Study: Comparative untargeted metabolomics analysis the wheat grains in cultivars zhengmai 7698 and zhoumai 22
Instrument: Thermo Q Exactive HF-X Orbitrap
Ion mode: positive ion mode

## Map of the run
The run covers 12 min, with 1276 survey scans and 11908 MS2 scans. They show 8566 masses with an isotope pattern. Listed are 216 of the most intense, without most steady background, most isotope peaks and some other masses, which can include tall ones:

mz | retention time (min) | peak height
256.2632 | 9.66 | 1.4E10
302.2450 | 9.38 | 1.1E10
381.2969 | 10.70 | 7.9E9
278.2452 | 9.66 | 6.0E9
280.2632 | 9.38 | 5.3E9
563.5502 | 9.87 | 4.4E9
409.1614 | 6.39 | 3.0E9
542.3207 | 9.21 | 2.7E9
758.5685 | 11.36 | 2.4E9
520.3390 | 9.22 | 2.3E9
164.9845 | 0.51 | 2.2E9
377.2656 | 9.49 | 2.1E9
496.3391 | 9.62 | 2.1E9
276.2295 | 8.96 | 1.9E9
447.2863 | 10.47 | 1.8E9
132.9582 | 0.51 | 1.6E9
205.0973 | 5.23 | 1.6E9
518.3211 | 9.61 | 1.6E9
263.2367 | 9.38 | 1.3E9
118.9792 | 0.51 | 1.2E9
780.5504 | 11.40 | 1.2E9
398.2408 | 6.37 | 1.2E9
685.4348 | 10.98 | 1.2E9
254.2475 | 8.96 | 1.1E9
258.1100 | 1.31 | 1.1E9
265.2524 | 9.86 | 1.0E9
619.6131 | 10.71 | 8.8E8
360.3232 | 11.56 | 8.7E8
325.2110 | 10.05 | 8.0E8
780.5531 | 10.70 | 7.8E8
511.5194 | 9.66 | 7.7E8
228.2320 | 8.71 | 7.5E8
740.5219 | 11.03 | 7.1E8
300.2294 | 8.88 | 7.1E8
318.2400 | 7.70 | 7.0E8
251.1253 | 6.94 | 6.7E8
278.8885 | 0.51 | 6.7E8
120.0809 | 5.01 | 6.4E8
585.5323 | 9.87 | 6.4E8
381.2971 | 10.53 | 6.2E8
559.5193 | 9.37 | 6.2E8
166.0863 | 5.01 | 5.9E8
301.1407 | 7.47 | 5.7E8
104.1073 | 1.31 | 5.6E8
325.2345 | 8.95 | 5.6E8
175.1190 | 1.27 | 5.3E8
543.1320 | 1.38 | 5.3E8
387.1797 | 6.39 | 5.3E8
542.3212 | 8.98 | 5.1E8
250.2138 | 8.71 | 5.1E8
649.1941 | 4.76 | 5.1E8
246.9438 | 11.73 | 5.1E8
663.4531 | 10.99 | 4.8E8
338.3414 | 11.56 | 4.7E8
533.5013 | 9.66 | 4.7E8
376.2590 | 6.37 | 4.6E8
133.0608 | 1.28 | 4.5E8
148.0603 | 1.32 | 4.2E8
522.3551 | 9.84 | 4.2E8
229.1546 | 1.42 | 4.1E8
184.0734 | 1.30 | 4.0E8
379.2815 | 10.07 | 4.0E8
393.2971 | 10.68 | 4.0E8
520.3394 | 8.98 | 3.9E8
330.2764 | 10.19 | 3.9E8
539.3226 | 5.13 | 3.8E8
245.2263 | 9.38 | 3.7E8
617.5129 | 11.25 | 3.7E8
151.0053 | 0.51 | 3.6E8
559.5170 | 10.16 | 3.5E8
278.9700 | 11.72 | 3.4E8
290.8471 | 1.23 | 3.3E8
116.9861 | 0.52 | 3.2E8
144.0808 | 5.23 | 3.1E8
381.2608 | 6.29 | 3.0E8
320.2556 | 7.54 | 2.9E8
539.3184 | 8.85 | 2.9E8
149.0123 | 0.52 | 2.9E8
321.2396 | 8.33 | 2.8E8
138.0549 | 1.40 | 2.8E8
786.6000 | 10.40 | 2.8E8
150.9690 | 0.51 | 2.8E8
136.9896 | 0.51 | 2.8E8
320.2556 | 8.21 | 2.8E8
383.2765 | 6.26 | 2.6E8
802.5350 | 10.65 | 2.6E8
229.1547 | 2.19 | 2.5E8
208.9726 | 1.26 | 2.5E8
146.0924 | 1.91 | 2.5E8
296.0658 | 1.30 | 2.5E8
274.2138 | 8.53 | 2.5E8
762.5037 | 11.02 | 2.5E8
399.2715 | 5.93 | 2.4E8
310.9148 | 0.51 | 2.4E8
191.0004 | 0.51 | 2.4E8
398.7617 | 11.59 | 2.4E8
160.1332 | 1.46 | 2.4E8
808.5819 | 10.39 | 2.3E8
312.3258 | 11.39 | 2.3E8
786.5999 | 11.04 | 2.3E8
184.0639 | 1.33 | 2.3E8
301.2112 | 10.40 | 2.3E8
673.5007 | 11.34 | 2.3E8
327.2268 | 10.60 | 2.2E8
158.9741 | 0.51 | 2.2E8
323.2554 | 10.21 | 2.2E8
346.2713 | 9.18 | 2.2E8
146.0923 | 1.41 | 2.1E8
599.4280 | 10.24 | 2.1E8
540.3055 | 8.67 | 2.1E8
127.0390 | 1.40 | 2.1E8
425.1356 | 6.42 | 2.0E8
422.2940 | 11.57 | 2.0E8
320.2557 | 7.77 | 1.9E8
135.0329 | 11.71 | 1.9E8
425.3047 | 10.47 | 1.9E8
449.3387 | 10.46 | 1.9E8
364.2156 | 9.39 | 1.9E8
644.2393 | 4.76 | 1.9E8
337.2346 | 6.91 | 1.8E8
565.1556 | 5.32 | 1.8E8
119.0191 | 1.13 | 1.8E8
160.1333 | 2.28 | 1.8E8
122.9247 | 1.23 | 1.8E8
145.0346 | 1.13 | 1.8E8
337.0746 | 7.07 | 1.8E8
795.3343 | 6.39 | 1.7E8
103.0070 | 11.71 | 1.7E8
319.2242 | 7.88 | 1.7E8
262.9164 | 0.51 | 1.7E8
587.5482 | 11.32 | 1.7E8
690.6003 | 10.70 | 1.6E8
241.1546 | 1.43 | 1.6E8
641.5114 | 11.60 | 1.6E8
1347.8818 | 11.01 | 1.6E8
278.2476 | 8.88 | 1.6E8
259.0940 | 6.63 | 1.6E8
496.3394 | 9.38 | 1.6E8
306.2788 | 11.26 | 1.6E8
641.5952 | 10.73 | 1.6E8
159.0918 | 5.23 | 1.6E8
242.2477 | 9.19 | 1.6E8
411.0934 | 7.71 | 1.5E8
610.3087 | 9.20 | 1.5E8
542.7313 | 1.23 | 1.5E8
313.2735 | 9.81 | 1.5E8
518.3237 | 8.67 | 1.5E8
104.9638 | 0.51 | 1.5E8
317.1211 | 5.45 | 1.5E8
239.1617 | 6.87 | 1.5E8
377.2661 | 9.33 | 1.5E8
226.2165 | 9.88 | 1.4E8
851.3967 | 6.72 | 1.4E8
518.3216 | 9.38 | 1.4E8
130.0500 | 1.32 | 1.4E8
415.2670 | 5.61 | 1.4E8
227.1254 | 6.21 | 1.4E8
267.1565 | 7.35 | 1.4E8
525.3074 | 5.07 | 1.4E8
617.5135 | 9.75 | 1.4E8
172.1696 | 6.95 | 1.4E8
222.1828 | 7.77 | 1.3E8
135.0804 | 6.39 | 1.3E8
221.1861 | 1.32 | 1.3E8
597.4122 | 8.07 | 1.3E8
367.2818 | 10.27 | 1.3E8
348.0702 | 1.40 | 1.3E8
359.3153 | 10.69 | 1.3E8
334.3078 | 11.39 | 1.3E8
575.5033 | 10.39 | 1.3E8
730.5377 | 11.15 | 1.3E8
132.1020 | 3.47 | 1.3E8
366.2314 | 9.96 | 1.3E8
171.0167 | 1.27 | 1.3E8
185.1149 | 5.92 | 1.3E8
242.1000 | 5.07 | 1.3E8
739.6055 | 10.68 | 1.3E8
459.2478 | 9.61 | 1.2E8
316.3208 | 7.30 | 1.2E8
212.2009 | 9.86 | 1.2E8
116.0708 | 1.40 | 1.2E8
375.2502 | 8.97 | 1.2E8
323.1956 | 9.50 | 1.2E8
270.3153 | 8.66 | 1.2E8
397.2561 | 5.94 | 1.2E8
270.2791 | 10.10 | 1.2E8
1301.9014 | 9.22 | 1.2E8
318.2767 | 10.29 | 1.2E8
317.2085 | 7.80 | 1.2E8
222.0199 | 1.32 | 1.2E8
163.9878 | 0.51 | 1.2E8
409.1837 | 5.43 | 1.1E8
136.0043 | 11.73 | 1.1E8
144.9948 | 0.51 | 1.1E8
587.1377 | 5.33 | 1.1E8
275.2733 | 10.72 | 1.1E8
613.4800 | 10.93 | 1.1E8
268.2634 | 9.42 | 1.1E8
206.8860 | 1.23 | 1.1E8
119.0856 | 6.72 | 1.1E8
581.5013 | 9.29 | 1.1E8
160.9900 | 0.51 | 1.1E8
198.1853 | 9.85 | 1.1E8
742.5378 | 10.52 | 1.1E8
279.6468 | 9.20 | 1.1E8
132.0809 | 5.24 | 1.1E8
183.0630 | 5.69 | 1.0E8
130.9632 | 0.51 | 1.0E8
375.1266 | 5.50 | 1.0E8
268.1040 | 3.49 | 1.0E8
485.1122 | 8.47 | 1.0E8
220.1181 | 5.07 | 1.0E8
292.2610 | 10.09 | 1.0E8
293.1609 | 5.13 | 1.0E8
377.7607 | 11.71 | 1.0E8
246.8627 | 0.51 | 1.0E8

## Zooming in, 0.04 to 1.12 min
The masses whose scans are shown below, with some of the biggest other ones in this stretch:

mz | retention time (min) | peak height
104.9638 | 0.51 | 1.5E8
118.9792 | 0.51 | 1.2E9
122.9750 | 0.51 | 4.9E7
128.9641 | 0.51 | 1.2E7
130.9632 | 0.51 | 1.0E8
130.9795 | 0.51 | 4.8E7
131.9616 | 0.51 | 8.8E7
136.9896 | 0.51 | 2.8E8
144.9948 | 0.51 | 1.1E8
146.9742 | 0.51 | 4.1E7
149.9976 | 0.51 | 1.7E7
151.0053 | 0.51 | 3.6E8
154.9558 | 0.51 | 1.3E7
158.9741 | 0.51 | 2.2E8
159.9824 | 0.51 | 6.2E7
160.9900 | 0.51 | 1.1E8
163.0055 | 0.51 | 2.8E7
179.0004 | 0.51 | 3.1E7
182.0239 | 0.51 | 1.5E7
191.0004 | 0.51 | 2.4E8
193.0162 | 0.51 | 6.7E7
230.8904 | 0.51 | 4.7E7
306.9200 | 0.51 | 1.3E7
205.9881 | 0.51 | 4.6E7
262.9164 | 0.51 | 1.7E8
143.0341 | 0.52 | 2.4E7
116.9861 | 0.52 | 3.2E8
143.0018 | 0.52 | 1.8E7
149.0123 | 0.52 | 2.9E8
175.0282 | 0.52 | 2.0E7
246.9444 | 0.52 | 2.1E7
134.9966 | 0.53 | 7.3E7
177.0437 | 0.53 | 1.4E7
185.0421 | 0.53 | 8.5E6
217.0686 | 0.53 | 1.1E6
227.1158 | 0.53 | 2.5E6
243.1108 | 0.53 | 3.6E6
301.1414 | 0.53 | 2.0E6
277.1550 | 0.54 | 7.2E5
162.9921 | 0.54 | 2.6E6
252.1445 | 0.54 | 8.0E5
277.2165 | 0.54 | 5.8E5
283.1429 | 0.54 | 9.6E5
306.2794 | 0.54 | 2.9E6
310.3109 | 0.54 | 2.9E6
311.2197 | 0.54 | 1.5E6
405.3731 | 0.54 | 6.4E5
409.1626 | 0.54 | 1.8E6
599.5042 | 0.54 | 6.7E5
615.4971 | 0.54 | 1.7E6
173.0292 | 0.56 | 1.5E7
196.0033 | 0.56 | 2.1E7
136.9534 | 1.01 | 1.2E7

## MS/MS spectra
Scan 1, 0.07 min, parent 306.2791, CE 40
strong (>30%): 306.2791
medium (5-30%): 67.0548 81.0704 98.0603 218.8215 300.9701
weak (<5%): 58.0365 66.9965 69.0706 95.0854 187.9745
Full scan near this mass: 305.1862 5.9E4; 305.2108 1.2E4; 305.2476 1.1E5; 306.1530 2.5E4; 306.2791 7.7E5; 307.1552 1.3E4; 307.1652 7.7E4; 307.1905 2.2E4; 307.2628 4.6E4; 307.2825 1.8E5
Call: Composition C20H36NO+; not identified further.

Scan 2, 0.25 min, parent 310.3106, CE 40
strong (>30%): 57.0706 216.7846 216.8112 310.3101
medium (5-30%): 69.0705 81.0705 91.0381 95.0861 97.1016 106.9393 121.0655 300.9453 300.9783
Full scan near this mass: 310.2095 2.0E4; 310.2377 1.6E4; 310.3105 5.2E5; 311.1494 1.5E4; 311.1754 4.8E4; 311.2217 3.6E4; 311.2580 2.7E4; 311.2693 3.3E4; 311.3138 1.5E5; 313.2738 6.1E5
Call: Ion formula probably C20H40NO+. A better scan would help confirm this.

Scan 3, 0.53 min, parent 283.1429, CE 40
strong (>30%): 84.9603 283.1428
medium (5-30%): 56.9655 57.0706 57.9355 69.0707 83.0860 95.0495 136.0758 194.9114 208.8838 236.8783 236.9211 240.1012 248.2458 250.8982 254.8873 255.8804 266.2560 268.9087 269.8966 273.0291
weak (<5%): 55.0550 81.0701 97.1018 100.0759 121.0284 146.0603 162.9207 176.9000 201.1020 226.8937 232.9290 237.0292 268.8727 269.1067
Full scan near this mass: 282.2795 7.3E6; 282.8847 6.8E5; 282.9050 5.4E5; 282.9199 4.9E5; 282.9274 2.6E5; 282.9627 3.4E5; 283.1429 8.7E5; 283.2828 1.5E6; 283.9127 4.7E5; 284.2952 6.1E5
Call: By mass alone: 100.0759 C5H10NO+, 97.1018 C7H13+, 95.0495 C6H7O+, 83.0860 C6H11+, 81.0701 C6H9+, 69.0707 C5H9+, 57.0706 C4H9+, 55.0550 C4H7+. No formula scored well. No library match. The spectrum may be mixed.

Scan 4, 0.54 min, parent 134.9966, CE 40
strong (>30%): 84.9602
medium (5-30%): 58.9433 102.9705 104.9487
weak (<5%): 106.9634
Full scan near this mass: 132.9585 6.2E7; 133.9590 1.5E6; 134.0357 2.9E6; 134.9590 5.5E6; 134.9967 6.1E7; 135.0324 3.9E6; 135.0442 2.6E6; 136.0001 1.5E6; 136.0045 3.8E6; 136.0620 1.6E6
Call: Reads as inorganic or metal-containing ion. Estimated probability 0.80.

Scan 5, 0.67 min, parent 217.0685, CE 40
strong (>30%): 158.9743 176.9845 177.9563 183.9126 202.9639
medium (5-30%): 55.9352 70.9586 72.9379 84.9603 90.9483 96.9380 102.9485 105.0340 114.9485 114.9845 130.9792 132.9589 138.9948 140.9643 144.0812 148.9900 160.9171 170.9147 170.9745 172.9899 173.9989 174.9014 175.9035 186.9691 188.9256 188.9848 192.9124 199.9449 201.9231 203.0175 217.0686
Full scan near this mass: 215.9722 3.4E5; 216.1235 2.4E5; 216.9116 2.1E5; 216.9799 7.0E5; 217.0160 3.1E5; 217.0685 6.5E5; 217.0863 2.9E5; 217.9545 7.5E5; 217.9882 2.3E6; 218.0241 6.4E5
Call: Reads as inorganic or metal-containing ion. Estimated probability 0.80. The spectrum may be mixed.

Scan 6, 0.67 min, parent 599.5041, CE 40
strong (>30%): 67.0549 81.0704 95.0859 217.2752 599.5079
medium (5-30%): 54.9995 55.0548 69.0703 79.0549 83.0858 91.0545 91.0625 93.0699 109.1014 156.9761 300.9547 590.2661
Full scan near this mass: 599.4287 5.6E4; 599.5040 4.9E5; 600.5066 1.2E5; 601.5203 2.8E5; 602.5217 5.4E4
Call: Ion formula probably C39H67O4+. Estimated probability 0.60.
Assigned peaks: 55.0548 C4H7+; 67.0549 C5H7+; 69.0703 C5H9+; 79.0549 C6H7+; 81.0704 C6H9+; 83.0858 C6H11+; 91.0545 C7H7+; 93.0699 C7H9+; 95.0859 C7H11+; 109.1014 C8H13+; 599.5079 precursor

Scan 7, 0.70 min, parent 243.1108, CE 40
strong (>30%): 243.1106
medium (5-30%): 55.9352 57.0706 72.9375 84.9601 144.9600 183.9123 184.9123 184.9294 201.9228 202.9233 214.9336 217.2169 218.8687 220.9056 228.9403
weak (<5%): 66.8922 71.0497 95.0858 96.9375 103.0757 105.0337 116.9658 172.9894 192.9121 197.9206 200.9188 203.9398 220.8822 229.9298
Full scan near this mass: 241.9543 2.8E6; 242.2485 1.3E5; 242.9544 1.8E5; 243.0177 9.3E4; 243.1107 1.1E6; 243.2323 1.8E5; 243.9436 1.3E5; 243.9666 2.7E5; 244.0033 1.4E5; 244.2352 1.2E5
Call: Composition C12H16N2NaO2+; not identified further. This ion alone may not settle the call.

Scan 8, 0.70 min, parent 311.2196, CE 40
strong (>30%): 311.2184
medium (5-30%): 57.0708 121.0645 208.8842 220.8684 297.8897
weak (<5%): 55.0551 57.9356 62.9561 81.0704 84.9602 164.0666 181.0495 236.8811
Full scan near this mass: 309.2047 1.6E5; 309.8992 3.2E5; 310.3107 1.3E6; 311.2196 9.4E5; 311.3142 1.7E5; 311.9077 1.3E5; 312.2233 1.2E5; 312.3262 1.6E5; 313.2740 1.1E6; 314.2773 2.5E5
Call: Composition C16H32NaO4+; not identified further. This ion alone may not settle the call.

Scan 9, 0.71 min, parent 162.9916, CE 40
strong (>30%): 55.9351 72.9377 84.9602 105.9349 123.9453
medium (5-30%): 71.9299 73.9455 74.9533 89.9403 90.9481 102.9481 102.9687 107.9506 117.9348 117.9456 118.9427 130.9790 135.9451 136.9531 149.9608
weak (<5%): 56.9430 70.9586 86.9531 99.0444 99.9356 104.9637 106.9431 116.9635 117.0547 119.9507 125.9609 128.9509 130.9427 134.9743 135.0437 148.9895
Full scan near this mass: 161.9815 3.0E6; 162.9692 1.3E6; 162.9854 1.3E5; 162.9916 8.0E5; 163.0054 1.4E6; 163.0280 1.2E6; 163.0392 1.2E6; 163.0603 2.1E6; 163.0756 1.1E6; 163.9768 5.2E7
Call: Reads as inorganic or metal-containing ion. Estimated probability 0.80. The spectrum may be mixed.

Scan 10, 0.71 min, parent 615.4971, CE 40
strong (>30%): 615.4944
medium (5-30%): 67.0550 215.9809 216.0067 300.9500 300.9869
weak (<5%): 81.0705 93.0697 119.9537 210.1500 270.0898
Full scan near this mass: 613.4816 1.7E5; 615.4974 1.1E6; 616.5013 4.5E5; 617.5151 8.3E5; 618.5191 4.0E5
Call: By mass alone: 93.0697 C7H9+, 81.0705 C6H9+, 67.0550 C5H7+. No formula scored well. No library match.

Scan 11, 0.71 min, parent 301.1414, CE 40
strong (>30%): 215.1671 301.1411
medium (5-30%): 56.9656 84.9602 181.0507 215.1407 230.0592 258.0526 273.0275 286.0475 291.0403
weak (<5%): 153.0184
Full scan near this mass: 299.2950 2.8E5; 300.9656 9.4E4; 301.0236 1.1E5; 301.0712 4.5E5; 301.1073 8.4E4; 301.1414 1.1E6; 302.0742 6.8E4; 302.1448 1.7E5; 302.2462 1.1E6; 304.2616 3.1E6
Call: Composition C16H22NaO4+; not identified further. This ion alone may not settle the call.

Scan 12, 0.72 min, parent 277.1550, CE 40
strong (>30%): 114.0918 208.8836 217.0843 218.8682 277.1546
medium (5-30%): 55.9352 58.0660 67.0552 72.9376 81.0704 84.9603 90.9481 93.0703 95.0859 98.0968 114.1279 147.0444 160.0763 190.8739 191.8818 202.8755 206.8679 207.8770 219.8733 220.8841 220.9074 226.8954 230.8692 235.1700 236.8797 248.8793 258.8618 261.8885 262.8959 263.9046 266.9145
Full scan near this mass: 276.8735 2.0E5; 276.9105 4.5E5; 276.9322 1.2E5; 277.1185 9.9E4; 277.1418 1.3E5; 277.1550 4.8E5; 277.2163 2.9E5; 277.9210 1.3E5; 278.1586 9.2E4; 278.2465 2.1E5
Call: By mass alone: 114.1279 C7H16N+, 114.0918 C6H12NO+, 98.0968 C6H12N+, 95.0859 C7H11+, 93.0703 C7H9+, 81.0704 C6H9+, 67.0552 C5H7+, 58.0660 C3H8N+. No formula scored well. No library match. The spectrum may be mixed.

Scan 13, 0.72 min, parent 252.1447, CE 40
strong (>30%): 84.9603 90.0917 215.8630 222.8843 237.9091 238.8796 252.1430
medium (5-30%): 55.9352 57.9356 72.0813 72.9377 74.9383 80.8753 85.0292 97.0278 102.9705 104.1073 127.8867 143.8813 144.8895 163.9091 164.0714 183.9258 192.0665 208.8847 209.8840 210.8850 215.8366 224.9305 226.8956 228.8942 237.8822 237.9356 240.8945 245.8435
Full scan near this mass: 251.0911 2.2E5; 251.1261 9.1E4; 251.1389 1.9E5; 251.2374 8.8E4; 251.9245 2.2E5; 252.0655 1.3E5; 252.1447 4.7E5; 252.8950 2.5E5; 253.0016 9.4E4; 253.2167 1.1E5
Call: Neutral losses: C6H10O5 to 90.0917, C6H12O6 to 72.0813. By mass alone: 104.1073 C5H14NO+, 90.0917 C4H12NO+, 72.0813 C4H10N+. No formula scored well. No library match.

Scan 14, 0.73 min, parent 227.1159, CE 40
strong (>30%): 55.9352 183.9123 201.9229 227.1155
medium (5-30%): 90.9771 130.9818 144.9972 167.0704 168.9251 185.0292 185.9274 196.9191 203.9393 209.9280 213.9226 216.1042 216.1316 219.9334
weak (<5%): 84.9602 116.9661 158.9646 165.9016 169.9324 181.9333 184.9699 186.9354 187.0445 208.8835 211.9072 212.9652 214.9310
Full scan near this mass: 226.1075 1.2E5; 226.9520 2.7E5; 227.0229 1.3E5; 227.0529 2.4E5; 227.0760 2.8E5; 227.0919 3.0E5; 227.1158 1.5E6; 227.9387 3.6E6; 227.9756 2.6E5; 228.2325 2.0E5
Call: Composition C12H16N2NaO+; not identified further. This ion alone may not settle the call. Much of the strong signal is not assigned to this ion. The spectrum may be mixed.

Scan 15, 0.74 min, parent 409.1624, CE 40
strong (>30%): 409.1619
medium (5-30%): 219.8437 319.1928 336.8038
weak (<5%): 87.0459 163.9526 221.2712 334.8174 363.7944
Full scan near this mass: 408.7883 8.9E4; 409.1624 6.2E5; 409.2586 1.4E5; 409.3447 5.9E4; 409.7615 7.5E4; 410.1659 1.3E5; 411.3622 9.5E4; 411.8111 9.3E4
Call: Ion formula probably C22H26NaO6+. A better scan would help confirm this.

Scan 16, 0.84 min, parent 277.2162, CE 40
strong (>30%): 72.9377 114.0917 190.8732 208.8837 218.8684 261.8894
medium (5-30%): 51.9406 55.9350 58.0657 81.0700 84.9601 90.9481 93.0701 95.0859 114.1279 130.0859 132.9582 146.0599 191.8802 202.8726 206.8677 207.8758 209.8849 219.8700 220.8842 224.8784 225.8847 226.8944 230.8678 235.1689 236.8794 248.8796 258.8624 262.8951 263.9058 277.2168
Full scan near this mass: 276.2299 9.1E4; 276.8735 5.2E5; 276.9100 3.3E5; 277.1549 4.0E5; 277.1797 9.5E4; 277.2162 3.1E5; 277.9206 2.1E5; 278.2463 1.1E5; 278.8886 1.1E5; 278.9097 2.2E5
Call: Reads as inorganic or metal-containing ion. Estimated probability 0.80. The spectrum may be mixed.

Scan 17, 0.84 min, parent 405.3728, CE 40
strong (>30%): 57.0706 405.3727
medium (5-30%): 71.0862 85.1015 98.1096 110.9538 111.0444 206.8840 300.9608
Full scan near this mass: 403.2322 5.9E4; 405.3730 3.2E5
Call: Tentatively 5-henicosylbenzene-1,3-diol, CCCCCCCCCCCCCCCCCCCCCc1cc(O)cc(O)c1 or a related isomer (C27H48O2, [M+H]+). Estimated probability 0.54.
Assigned peaks: 57.0706 C4H9+; 71.0862 C5H11+; 85.1015 C6H13+; 111.0444 C6H7O2+; 405.3727 precursor
Chance of each structure for C27H48O2 [M+H]+: 5-henicosylbenzene-1,3-diol, CCCCCCCCCCCCCCCCCCCCCc1cc(O)cc(O)c1 (29%); 4-henicosoxyphenol, CCCCCCCCCCCCCCCCCCCCCOc1ccc(O)cc1 (3%); none of these (68%)

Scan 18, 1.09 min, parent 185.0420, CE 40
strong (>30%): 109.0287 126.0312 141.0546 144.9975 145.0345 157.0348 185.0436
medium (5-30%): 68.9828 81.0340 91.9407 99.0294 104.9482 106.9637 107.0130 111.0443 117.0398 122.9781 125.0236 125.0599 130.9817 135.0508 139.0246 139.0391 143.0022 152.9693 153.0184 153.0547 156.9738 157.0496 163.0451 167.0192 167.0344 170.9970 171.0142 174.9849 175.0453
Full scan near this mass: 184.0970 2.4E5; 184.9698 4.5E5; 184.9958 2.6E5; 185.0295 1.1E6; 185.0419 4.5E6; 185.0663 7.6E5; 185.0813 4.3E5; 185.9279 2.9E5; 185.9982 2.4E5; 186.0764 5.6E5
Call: No formula scored well. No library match.

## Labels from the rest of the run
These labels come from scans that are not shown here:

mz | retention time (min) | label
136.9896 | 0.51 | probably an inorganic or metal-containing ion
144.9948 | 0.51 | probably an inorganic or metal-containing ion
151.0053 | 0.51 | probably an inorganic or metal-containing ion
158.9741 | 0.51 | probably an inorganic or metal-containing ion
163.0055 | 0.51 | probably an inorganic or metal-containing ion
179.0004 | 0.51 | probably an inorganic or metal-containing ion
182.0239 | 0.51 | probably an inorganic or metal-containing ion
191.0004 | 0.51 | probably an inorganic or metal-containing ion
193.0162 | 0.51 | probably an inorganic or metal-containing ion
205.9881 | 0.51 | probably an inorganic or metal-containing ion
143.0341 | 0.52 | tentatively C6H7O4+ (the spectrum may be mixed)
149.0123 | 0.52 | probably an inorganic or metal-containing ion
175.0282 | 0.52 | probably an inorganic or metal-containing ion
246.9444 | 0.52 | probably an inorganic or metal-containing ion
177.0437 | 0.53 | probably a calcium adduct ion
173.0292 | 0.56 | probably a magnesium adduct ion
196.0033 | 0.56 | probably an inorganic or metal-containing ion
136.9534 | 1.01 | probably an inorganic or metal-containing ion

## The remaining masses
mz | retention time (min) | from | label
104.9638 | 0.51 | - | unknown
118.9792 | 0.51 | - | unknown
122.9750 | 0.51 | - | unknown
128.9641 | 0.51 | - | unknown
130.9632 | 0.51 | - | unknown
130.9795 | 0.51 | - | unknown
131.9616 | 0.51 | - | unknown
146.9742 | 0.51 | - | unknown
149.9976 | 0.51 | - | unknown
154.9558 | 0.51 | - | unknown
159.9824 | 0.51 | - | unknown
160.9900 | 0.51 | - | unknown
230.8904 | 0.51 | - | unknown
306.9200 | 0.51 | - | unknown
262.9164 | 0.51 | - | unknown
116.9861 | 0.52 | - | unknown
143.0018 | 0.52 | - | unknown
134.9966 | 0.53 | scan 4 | probably an inorganic or metal-containing ion
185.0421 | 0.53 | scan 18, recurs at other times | unknown (perhaps background, or a peak's tail)
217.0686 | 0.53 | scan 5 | probably an inorganic or metal-containing ion
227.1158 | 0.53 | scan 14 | probably C12H16N2NaO+ (the spectrum may be mixed)
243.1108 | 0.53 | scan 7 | probably C12H16N2NaO2+
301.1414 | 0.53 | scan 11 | probably C16H22NaO4+
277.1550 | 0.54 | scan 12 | unknown
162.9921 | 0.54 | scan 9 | probably an inorganic or metal-containing ion
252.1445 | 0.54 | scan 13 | unknown
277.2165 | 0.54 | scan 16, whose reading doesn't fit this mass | unknown
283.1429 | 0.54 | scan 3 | unknown
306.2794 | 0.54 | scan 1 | probably C20H36NO+
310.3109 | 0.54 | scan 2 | tentatively C20H40NO+
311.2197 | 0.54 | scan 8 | probably C16H32NaO4+
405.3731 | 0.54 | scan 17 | tentatively 5-henicosylbenzene-1,3-diol or an isomer, C27H48O2 [M+H]+
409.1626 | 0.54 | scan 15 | tentatively C22H26NaO6+
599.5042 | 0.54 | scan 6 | tentatively C39H67O4+
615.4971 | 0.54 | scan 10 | unknown